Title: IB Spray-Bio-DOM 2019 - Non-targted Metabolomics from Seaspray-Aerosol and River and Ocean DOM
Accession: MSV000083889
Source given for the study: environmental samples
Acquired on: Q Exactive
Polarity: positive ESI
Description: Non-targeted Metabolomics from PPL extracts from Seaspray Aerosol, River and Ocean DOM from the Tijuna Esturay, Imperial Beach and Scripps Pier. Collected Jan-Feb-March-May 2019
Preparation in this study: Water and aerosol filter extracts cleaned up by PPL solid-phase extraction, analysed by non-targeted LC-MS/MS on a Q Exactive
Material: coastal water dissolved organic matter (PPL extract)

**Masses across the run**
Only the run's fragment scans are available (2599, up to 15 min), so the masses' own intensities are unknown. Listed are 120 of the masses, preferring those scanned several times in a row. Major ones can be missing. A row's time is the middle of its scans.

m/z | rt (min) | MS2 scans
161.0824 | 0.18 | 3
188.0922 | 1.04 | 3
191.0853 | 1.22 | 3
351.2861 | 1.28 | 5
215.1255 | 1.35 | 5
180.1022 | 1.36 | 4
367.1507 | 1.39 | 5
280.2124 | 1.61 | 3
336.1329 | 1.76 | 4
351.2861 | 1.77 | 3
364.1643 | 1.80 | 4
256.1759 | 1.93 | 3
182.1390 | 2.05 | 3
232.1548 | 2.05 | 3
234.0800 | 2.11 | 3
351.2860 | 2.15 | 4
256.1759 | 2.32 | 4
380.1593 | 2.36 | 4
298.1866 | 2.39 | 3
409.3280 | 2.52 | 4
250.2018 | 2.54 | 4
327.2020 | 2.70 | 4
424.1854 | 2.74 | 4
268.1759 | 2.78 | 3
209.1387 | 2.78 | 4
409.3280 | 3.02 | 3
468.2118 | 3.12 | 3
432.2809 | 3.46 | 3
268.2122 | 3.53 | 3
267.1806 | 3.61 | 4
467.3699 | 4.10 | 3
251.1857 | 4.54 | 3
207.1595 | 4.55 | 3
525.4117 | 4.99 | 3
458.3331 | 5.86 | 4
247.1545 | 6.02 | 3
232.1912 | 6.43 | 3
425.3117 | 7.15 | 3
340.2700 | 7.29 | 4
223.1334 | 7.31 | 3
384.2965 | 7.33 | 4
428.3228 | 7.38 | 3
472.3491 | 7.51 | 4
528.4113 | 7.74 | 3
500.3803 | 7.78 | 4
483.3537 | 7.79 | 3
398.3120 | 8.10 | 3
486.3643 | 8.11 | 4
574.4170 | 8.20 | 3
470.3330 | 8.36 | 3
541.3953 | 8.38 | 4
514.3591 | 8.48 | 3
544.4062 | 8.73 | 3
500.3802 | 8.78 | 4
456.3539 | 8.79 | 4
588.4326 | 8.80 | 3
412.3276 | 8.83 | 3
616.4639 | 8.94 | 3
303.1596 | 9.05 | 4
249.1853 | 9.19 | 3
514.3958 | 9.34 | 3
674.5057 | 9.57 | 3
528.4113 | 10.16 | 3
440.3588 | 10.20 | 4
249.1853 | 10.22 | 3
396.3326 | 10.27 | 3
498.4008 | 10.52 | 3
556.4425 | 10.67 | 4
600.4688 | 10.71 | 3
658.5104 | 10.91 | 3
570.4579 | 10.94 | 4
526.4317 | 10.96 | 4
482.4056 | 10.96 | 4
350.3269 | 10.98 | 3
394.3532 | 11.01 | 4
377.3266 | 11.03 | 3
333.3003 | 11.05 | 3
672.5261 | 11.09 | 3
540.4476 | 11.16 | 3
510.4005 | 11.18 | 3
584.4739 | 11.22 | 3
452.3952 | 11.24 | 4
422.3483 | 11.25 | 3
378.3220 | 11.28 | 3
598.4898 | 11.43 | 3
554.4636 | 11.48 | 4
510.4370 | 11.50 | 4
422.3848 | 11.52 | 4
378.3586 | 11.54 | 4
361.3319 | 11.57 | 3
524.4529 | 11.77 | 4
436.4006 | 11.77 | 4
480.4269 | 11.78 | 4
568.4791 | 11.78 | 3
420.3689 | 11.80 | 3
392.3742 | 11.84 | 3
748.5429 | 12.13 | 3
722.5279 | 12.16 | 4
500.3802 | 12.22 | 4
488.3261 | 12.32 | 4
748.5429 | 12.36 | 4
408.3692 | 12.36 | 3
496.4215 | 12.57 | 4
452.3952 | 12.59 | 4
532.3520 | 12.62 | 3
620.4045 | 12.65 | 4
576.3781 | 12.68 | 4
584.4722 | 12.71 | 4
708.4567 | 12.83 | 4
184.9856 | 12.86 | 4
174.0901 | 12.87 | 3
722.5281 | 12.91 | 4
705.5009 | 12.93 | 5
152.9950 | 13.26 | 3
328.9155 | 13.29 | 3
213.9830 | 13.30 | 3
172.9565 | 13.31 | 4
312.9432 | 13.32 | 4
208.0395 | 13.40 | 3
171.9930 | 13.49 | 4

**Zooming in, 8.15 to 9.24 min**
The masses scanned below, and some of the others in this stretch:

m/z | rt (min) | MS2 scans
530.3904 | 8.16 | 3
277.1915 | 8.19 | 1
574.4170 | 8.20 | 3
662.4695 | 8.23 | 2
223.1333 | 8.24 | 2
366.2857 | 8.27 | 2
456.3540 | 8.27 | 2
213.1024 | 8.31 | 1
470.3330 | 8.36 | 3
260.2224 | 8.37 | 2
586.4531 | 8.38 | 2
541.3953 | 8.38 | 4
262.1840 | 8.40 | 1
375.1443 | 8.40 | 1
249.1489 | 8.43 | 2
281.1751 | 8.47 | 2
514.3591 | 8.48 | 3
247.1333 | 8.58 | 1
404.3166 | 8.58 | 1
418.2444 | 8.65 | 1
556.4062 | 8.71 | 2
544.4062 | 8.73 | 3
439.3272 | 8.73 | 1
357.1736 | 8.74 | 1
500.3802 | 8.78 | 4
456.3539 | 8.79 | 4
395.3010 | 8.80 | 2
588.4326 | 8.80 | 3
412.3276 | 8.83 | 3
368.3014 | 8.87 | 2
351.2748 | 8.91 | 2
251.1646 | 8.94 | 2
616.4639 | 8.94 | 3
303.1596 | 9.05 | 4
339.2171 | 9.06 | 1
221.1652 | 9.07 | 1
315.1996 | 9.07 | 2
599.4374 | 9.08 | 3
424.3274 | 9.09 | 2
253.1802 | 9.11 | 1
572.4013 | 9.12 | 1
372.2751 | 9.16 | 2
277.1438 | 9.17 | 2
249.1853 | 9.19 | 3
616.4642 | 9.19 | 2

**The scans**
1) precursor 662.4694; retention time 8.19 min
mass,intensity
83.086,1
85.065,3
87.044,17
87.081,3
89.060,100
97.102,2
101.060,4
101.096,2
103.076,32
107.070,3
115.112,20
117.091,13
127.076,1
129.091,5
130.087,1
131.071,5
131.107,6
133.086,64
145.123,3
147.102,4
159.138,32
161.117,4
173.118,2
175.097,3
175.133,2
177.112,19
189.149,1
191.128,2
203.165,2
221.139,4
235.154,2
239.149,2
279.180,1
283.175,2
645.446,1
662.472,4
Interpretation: C31H68NO13+; most likely C31H64O13 as [M+NH4]+. No structure assigned. Estimated probability 0.97.
Peaks: 662.472 precursor; 177.112 C8H17O4+; 159.138 C9H19O2+; 147.102 C7H15O3+; 131.107 C7H15O2+; 131.071 C6H11O3+; 129.091 C7H13O2+; 117.091 C6H13O2+; 115.112 C7H15O+; 103.076 C5H11O2+; 101.060 C5H9O2+; 89.060 C4H9O2+; 87.044 C4H7O2+

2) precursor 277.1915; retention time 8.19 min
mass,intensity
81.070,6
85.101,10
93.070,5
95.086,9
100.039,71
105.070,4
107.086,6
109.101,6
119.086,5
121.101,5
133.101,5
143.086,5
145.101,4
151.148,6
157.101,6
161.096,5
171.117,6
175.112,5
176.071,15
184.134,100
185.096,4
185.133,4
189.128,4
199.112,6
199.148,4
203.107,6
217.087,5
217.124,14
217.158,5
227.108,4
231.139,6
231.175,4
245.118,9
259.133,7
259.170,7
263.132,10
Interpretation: C16H25N2O2+; most likely C16H24N2O2 as [M+H]+. No structure assigned. Estimated probability 0.96.
Possible structures for C16H24N2O2 [M+H]+ (probability): N-hexyl-N'-phenylbutanediamide, CCCCCCNC(=O)CCC(=O)Nc1ccccc1: 0.33; other: 0.67
Peaks: 231.139 C15H19O2+ (loss of CH6N2); 217.158 C15H21O+ (loss of CH4N2O); 203.107 C13H15O2+ (loss of C3H10N2); 199.148 C15H19+ (loss of CH6N2O2); 199.112 C14H15O+; 185.133 C14H17+ (loss of C2H8N2O2); 185.096 C13H13O+; 184.134 C10H18NO2+ (loss of C6H7N); 176.071 C10H10NO2+ (loss of C6H15N); 175.112 C12H15O+ (loss of C4H10N2O); 171.117 C13H15+ (loss of C3H10N2O2); 161.096 C11H13O+ (loss of C5H12N2O); 157.101 C12H13+ (loss of C4H12N2O2); 151.148 C11H19+ (loss of C5H6N2O2); 145.101 C11H13+ (loss of C5H12N2O2); 143.086 C11H11+ (loss of C5H14N2O2); 121.101 C9H13+ (loss of C7H12N2O2); 119.086 C9H11+ (loss of C7H14N2O2); 109.101 C8H13+ (loss of C8H12N2O2); 107.086 C8H11+ (loss of C8H14N2O2); 105.070 C8H9+ (loss of C8H16N2O2); 100.039 C4H6NO2+ (loss of C12H19N); 95.086 C7H11+ (loss of C9H14N2O2); 93.070 C7H9+ (loss of C9H16N2O2); 85.101 C6H13+ (loss of C10H12N2O2); 81.070 C6H9+ (loss of C10H16N2O2)

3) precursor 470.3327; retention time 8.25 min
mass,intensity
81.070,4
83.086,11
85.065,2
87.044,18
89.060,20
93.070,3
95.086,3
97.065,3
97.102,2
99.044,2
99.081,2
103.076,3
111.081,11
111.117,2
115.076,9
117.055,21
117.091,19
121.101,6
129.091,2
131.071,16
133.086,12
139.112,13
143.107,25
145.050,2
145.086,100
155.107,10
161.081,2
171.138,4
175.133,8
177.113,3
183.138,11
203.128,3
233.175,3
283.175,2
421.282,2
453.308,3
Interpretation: C22H48NO9+; most likely C22H44O9 as [M+NH4]+. No structure assigned. Estimated probability 0.79.
Peaks: 183.138 C11H19O2+; 175.133 C9H19O3+; 171.138 C10H19O2+; 155.107 C9H15O2+; 145.086 C7H13O3+; 143.107 C8H15O2+; 139.112 C9H15O+; 131.071 C6H11O3+; 121.101 C9H13+; 117.091 C6H13O2+; 117.055 C5H9O3+; 115.076 C6H11O2+; 111.081 C7H11O+; 89.060 C4H9O2+; 87.044 C4H7O2+; 83.086 C6H11+

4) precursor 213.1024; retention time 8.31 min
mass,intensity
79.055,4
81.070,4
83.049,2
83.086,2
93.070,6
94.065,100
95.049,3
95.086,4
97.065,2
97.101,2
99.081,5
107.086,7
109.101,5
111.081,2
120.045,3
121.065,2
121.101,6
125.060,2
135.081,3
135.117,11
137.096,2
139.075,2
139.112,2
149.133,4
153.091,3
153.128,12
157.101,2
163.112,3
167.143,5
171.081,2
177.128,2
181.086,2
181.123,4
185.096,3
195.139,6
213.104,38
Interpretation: C13H12N2O, seen as [M+H]+; assigned to 1,3-Diphenylurea, O=C(Nc1ccccc1)Nc1ccccc1. Estimated probability 0.99.
Possible structures for C13H12N2O [M+H]+ (probability): 1,3-Diphenylurea, O=C(Nc1ccccc1)Nc1ccccc1: 0.99; other: 0.01
Peaks: 213.104 precursor; 94.065 C6H8N+ (piece *Nc1ccccc1); 93.070 C7H9+ (loss of C6H4N2O); 81.070 C6H9+ (loss of C7H4N2O)

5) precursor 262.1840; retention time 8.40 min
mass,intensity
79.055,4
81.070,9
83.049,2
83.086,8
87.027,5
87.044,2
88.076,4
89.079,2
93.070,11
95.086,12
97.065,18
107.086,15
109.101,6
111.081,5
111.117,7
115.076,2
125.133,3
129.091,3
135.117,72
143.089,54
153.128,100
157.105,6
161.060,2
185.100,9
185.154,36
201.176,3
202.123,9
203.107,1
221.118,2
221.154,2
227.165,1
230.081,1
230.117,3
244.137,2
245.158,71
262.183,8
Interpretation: Ion C13H28NO2S+; neutral C13H27NO2S, RDBE 1; structure open.
Peaks: 262.183 precursor; 245.158 C13H25O2S+ (loss of NH3); 185.154 C11H21O2+ (loss of C2H7NS); 185.100 C10H17OS+; 157.105 C9H17S+ (loss of C4H11NO2); 153.128 C10H17O+; 143.089 C8H15S+ (loss of C5H13NO2); 135.117 C10H15+; 111.117 C8H15+ (loss of C5H13NO2S); 111.081 C7H11O+; 109.101 C8H13+; 107.086 C8H11+; 97.065 C6H9O+; 95.086 C7H11+; 93.070 C7H9+; 88.076 C4H10NO+ (loss of C9H18OS); 87.027 C4H7S+ (loss of C9H21NO2); 83.086 C6H11+ (loss of C7H17NO2S); 81.070 C6H9+; 79.055 C6H7+

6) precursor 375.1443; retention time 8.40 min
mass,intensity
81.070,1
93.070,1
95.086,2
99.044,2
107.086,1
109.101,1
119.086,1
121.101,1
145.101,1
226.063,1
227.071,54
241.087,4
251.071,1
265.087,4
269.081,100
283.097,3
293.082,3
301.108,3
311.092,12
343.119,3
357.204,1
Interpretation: C20H23O7+; most likely C20H22O7 as [M+H]+. No structure assigned. Estimated probability 0.82.
Peaks: 311.092 C18H15O5+; 269.081 C16H13O4+ (loss of C4H10O3); 265.087 C17H13O3+; 227.071 C14H11O3+ (loss of C6H12O4)

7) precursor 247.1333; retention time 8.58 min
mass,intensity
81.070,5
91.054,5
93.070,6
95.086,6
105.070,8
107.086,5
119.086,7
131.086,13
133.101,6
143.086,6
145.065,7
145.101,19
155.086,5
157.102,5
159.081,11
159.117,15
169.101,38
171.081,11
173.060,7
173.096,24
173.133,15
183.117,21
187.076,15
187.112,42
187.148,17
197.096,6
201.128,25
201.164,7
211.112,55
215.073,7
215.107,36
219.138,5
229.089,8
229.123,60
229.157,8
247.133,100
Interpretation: Ion formula C15H19O3+; adduct and structure open. Estimated probability 1.00.
Peaks: 247.133 precursor; 229.123 C15H17O2+ (loss of H2O); 219.138 C14H19O2+ (loss of CO); 215.107 C14H15O2+ (loss of CH4O); 211.112 C15H15O+ (loss of 2 H2O); 201.128 C14H17O+ (loss of CH2O2); 197.096 C14H13O+; 187.112 C13H15O+ (loss of C2H4O2); 187.076 C12H11O2+ (loss of C3H8O); 183.117 C14H15+ (loss of CH2O2 + H2O); 173.133 C13H17+ (loss of C2H2O3); 173.096 C12H13O+ (loss of C3H6O2); 173.060 C11H9O2+ (loss of C4H10O); 171.081 C12H11O+ (loss of C3H8O2); 169.101 C13H13+ (loss of C2H6O3); 159.117 C12H15+ (loss of C3H4O3); 159.081 C11H11O+ (loss of C4H8O2); 157.102 C12H13+ (loss of C3H6O3); 155.086 C12H11+ (loss of C3H8O3); 145.101 C11H13+ (loss of C4H6O3); 145.065 C10H9O+ (loss of C5H10O2); 143.086 C11H11+ (loss of C4H8O3); 131.086 C10H11+ (loss of C5H8O3); 119.086 C9H11+ (loss of C6H8O3); 107.086 C8H11+ (loss of C7H8O3); 105.070 C8H9+ (loss of C7H10O3); 95.086 C7H11+ (loss of C8H8O3); 93.070 C7H9+ (loss of C8H10O3); 91.054 C7H7+ (loss of C8H12O3); 81.070 C6H9+ (loss of C9H10O3)

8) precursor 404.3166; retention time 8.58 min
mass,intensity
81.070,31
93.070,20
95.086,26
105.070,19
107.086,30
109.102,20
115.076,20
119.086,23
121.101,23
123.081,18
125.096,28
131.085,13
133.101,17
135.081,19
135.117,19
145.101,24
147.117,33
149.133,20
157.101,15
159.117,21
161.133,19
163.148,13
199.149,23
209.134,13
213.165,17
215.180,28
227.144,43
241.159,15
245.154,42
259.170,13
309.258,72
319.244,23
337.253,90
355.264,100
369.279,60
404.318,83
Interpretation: Ion formula C25H42NO3+; adduct and structure open. Estimated probability 0.99.
Peaks: 404.318 precursor; 369.279 C25H37O2+ (loss of H2O + NH3); 355.264 C24H35O2+; 337.253 C24H33O+; 309.258 C23H33+; 259.170 C17H23O2+ (loss of C8H19NO); 245.154 C16H21O2+ (loss of C9H21NO); 215.180 C16H23+ (loss of C9H19NO3); 213.165 C16H21+ (loss of C9H21NO3); 199.149 C15H19+; 163.148 C12H19+; 161.133 C12H17+; 159.117 C12H15+; 157.101 C12H13+; 149.133 C11H17+; 147.117 C11H15+; 145.101 C11H13+; 135.117 C10H15+; 135.081 C9H11O+; 131.085 C10H11+; 125.096 C8H13O+; 123.081 C8H11O+; 121.101 C9H13+; 119.086 C9H11+; 115.076 C6H11O2+; 109.102 C8H13+; 107.086 C8H11+; 105.070 C8H9+; 95.086 C7H11+; 93.070 C7H9+; 81.070 C6H9+

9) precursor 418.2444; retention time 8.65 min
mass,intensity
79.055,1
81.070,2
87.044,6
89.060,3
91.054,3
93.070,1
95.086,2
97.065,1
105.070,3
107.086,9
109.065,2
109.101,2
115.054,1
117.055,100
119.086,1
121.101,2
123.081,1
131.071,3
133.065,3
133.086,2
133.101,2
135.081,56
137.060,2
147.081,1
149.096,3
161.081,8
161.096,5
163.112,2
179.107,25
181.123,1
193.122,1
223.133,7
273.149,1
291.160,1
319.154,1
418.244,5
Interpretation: Ion formula C20H36NO8+; adduct and structure open. Another ion of the same compound would help confirm this. Estimated probability 0.90.
Peaks: 418.244 precursor; 223.133 C13H19O3+ (loss of C7H17NO5); 179.107 C11H15O2+; 161.096 C11H13O+; 161.081 C7H13O4+; 135.081 C9H11O+; 117.055 C5H9O3+; 107.086 C8H11+; 87.044 C4H7O2+

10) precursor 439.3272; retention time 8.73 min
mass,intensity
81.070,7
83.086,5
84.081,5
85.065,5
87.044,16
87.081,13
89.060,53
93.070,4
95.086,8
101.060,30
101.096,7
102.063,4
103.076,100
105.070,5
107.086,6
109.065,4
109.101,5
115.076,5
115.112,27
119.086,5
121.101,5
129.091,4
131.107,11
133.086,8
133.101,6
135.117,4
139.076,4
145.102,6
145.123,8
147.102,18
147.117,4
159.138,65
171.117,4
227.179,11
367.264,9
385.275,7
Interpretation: C22H47O8+; most likely C22H46O8 as [M+H]+. No structure assigned. Estimated probability 0.98.
Possible structures for C22H46O8 [M+H]+ (probability): CCCCOCCOCCOCCOCCOCCOCCOCCOCCCC: 0.10; other: 0.90
Peaks: 227.179 C17H23+; 159.138 C9H19O2+; 147.117 C11H15+; 147.102 C7H15O3+; 145.123 C8H17O2+; 145.102 C11H13+; 131.107 C7H15O2+; 129.091 C7H13O2+; 121.101 C9H13+; 119.086 C9H11+; 115.112 C7H15O+; 115.076 C6H11O2+; 109.101 C8H13+; 109.065 C7H9O+; 107.086 C8H11+; 105.070 C8H9+; 103.076 C5H11O2+; 101.096 C6H13O+; 101.060 C5H9O2+; 95.086 C7H11+; 93.070 C7H9+; 89.060 C4H9O2+; 87.081 C5H11O+; 87.044 C4H7O2+; 85.065 C5H9O+; 83.086 C6H11+; 81.070 C6H9+

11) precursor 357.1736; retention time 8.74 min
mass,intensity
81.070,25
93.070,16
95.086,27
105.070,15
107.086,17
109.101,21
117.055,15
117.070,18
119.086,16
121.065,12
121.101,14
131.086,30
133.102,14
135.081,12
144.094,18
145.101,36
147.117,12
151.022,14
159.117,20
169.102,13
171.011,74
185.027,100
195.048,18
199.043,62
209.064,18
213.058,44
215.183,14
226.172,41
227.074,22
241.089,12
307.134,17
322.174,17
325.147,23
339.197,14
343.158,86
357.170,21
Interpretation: C18H29O5S+; most likely C18H28O5S as [M+H]+. No structure assigned. Estimated probability 0.97.
Peaks: 357.170 precursor; 343.158 C17H27O5S+ (loss of CH2); 325.147 C17H25O4S+ (loss of CH4O); 241.089 C12H17O3S+ (loss of C6H12O2); 227.074 C11H15O3S+ (loss of C7H14O2); 226.172 C17H22+•; 213.058 C10H13O3S+ (loss of C8H16O2); 209.064 C11H13O2S+ (loss of C7H16O3); 199.043 C9H11O3S+ (loss of C9H18O2); 195.048 C10H11O2S+ (loss of C8H18O3); 185.027 C8H9O3S+ (loss of C10H20O2); 171.011 C7H7O3S+ (loss of C11H22O2); 169.102 C13H13+; 159.117 C12H15+ (loss of C6H14O5S); 151.022 C8H7OS+; 147.117 C11H15+; 145.101 C11H13+; 144.094 C11H12+•; 135.081 C9H11O+; 131.086 C10H11+; 121.101 C9H13+; 121.065 C8H9O+; 119.086 C9H11+; 117.070 C9H9+; 117.055 C5H9O3+; 109.101 C8H13+; 107.086 C8H11+; 105.070 C8H9+; 95.086 C7H11+; 93.070 C7H9+; 81.070 C6H9+

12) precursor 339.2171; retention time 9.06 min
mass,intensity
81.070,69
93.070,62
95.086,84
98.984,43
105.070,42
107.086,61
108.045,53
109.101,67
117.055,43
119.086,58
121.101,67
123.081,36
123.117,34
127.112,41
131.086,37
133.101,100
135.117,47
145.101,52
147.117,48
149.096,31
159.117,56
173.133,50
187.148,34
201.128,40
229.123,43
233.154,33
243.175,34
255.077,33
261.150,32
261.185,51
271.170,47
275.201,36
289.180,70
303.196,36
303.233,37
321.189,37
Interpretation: C19H31O5+; most likely C19H30O5 as [M+H]+. No structure assigned. Estimated probability 0.91.
Peaks: 303.196 C19H27O3+ (loss of 2 H2O); 289.180 C18H25O3+; 275.201 C18H27O2+ (loss of CH2O2 + H2O); 271.170 C18H23O2+; 261.185 C17H25O2+ (loss of C2H6O3); 261.150 C16H21O3+; 243.175 C17H23O+; 233.154 C15H21O2+ (loss of C4H10O3); 187.148 C14H19+ (loss of C5H12O5); 173.133 C13H17+ (loss of C6H14O5); 159.117 C12H15+ (loss of C7H16O5); 149.096 C10H13O+ (loss of C9H18O4); 147.117 C11H15+ (loss of C8H16O5); 145.101 C11H13+ (loss of C8H18O5); 135.117 C10H15+; 131.086 C10H11+; 127.112 C8H15O+; 123.117 C9H15+; 123.081 C8H11O+; 121.101 C9H13+; 119.086 C9H11+; 117.055 C5H9O3+; 109.101 C8H13+; 107.086 C8H11+; 105.070 C8H9+; 95.086 C7H11+; 93.070 C7H9+; 81.070 C6H9+

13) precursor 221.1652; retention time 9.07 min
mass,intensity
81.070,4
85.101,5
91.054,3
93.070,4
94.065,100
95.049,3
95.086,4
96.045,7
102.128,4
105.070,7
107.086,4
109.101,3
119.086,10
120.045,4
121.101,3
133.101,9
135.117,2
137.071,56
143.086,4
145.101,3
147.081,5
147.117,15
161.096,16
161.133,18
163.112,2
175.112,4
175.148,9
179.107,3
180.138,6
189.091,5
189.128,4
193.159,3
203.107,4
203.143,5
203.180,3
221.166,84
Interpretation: C13H21N2O+; most likely C13H20N2O as [M+H]+. No structure assigned. Estimated probability 0.99. Likely class: Benzene and substituted derivatives.
Peaks: 221.166 precursor; 180.138 C11H18NO+ (loss of C2H3N); 161.133 C12H17+ (loss of CH4N2O); 161.096 C11H13O+ (loss of C2H8N2); 147.117 C11H15+ (loss of C2H6N2O); 147.081 C10H11O+ (loss of C3H10N2); 137.071 C7H9N2O+ (loss of C6H12); 119.086 C9H11+ (loss of C4H10N2O); 107.086 C8H11+ (loss of C5H10N2O); 105.070 C8H9+ (loss of C5H12N2O); 102.128 C6H16N+ (loss of C7H5NO); 96.045 C5H6NO+ (loss of C8H15N); 95.086 C7H11+ (loss of C6H10N2O); 94.065 C6H8N+ (loss of C7H13NO); 93.070 C7H9+ (loss of C6H12N2O); 85.101 C6H13+ (loss of C7H8N2O); 81.070 C6H9+ (loss of C7H12N2O)

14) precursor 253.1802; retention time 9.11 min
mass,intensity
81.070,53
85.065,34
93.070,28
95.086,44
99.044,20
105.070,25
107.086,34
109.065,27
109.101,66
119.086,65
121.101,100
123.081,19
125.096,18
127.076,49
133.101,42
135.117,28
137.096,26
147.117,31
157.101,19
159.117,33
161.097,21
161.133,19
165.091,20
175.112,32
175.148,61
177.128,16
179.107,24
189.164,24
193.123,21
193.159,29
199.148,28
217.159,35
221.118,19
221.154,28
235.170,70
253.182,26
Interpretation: C15H25O3+; most likely C15H24O3 as [M+H]+. No structure assigned. Estimated probability 0.94.
Possible structures for C15H24O3 [M+H]+ (probability): tricinonoic acid, C=C(C=CC(CCC(C)=O)C(C)C)CCC(=O)O: 0.15; 7-methylidene-10-oxo-4-propan-2-ylundec-5-enoic acid, C=C(C=CC(CCC(=O)O)C(C)C)CCC(C)=O: 0.08; other: 0.77
Peaks: 253.182 precursor; 235.170 C15H23O2+ (loss of H2O); 221.154 C14H21O2+ (loss of CH4O); 217.159 C15H21O+ (loss of 2 H2O); 199.148 C15H19+ (loss of 3 H2O); 193.159 C13H21O+ (loss of C2H4O2); 193.123 C12H17O2+ (loss of C3H8O); 189.164 C14H21+ (loss of CH2O2 + H2O); 179.107 C11H15O2+ (loss of C4H10O); 177.128 C12H17O+ (loss of C3H8O2); 175.148 C13H19+ (loss of C2H6O3); 175.112 C12H15O+; 165.091 C10H13O2+ (loss of C5H12O); 161.133 C12H17+ (loss of C3H8O3); 159.117 C12H15+; 157.101 C12H13+; 147.117 C11H15+ (loss of C4H10O3); 137.096 C9H13O+ (loss of C6H12O2); 135.117 C10H15+ (loss of C5H10O3); 127.076 C7H11O2+ (loss of C8H14O); 125.096 C8H13O+ (loss of C7H12O2); 123.081 C8H11O+ (loss of C7H14O2); 121.101 C9H13+ (loss of C6H12O3); 119.086 C9H11+ (loss of C6H14O3); 109.101 C8H13+ (loss of C7H12O3); 109.065 C7H9O+ (loss of C8H16O2); 107.086 C8H11+ (loss of C7H14O3); 105.070 C8H9+ (loss of C7H16O3); 99.044 C5H7O2+ (loss of C10H18O); 95.086 C7H11+ (loss of C8H14O3); 93.070 C7H9+ (loss of C8H16O3); 85.065 C5H9O+ (loss of C10H16O2); 81.070 C6H9+ (loss of C9H16O3)

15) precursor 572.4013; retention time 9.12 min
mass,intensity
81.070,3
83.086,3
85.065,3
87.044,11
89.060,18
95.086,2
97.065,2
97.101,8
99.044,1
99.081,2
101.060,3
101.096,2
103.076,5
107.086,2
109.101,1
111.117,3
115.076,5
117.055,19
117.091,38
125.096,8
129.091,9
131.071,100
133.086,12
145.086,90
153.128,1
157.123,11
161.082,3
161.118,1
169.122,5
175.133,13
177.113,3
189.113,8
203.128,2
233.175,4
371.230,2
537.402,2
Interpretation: C27H58NO11+; most likely C27H54O11 as [M+NH4]+. No structure assigned. Estimated probability 0.98.
Peaks: 189.113 C9H17O4+; 175.133 C9H19O3+; 169.122 C10H17O2+; 157.123 C9H17O2+; 145.086 C7H13O3+; 131.071 C6H11O3+; 129.091 C7H13O2+; 125.096 C8H13O+; 117.091 C6H13O2+; 117.055 C5H9O3+; 115.076 C6H11O2+; 103.076 C5H11O2+; 97.101 C7H13+; 89.060 C4H9O2+; 87.044 C4H7O2+

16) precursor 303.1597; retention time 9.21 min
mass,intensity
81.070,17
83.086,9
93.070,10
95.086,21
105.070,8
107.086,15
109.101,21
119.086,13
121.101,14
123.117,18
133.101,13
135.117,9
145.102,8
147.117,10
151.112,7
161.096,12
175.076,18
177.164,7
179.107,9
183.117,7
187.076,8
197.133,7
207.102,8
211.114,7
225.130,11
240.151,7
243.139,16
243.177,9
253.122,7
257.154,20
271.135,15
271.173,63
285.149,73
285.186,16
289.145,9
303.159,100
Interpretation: Ion formula C18H23O4+; adduct and structure open. Estimated probability 0.99.
Peaks: 303.159 precursor; 289.145 C17H21O4+ (loss of CH2); 285.149 C18H21O3+ (loss of H2O); 257.154 C17H21O2+ (loss of CH2O2); 253.122 C17H17O2+; 243.139 C16H19O2+ (loss of C2H4O2); 207.102 C12H15O3+ (loss of C6H8O); 197.133 C15H17+ (loss of C3H6O4); 187.076 C12H11O2+ (loss of C6H12O2); 183.117 C14H15+ (loss of C4H8O4); 179.107 C11H15O2+ (loss of C7H8O2); 175.076 C11H11O2+ (loss of C7H12O2); 161.096 C11H13O+ (loss of C7H10O3); 151.112 C10H15O+ (loss of C8H8O3); 147.117 C11H15+ (loss of C7H8O4); 145.102 C11H13+ (loss of C7H10O4); 135.117 C10H15+ (loss of C8H8O4); 123.117 C9H15+ (loss of C9H8O4); 121.101 C9H13+ (loss of C9H10O4); 119.086 C9H11+ (loss of C9H12O4); 109.101 C8H13+ (loss of C10H10O4); 107.086 C8H11+ (loss of C10H12O4); 105.070 C8H9+ (loss of C10H14O4); 95.086 C7H11+; 93.070 C7H9+; 83.086 C6H11+; 81.070 C6H9+

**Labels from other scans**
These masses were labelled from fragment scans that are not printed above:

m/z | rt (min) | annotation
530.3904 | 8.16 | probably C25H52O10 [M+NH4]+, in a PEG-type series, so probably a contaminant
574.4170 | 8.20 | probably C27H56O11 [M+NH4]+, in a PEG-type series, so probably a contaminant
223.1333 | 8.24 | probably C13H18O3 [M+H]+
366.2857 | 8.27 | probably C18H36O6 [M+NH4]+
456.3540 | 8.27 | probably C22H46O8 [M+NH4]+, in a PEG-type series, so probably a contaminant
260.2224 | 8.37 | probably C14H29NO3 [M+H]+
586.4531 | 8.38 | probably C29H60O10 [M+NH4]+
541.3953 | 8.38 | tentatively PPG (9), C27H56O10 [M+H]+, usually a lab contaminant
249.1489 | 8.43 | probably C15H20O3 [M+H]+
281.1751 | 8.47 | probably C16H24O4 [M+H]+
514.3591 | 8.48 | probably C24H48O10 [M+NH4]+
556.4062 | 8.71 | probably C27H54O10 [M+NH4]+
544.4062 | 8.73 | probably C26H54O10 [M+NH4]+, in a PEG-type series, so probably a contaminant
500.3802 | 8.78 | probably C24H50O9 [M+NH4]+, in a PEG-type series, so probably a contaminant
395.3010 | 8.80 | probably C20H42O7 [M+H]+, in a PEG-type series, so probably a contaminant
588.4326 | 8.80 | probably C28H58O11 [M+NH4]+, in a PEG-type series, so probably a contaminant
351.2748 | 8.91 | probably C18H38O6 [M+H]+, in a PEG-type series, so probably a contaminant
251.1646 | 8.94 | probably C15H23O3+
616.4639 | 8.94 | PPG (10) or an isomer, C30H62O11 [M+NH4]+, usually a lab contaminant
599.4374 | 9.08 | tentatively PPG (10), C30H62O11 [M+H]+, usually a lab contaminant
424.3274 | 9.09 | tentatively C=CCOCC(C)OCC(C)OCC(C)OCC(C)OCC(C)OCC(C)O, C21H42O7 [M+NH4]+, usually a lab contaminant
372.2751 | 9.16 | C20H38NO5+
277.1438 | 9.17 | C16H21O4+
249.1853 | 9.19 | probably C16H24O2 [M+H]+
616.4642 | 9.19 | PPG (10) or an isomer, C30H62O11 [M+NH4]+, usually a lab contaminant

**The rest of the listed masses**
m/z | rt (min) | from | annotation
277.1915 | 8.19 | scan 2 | probably C16H24N2O2 [M+H]+
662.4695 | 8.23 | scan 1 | probably C31H64O13 [M+NH4]+, in a PEG-type series, so probably a contaminant
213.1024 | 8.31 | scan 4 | 1,3-Diphenylurea, C13H12N2O [M+H]+, usually a lab contaminant
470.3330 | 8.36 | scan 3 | probably C22H44O9 [M+NH4]+
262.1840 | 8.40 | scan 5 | C13H28NO2S+
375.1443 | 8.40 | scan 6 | probably C20H22O7 [M+H]+
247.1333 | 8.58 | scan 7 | C15H19O3+
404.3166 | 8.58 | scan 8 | C25H42NO3+
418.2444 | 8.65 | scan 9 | probably C20H36NO8+
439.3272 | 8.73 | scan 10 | probably C22H46O8 [M+H]+, in a PEG-type series, so probably a contaminant
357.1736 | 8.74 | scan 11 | probably C18H28O5S [M+H]+
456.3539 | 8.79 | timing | probably [M+NH4]+ of the molecule that gives 439.3272 (C22H46O8), in a PEG-type series, so probably a contaminant
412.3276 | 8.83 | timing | probably [M+NH4]+ of the molecule that gives 395.3010 (C20H42O7), in a PEG-type series, so probably a contaminant
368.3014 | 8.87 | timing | probably [M+NH4]+ of the molecule that gives 351.2748 (C18H38O6), in a PEG-type series, so probably a contaminant
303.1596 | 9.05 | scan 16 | C18H23O4+
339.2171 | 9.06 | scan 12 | probably C19H30O5 [M+H]+
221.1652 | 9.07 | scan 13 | probably C13H20N2O [M+H]+
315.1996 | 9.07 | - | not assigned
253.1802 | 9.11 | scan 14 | probably C15H24O3 [M+H]+
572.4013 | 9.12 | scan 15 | probably C27H54O11 [M+NH4]+

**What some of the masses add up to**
- At 8.73 min, 2 masses probably come from one molecule, C22H46O8, in a PEG-type series, so probably a contaminant: 439.3272 [M+H]+ and 456.3539 [M+NH4]+.
- At 8.80 min, 2 masses probably come from one molecule, C20H42O7, in a PEG-type series, so probably a contaminant: 395.3010 [M+H]+ and 412.3276 [M+NH4]+.
- At 8.91 min, 2 masses probably come from one molecule, C18H38O6, in a PEG-type series, so probably a contaminant: 351.2748 [M+H]+ and 368.3014 [M+NH4]+.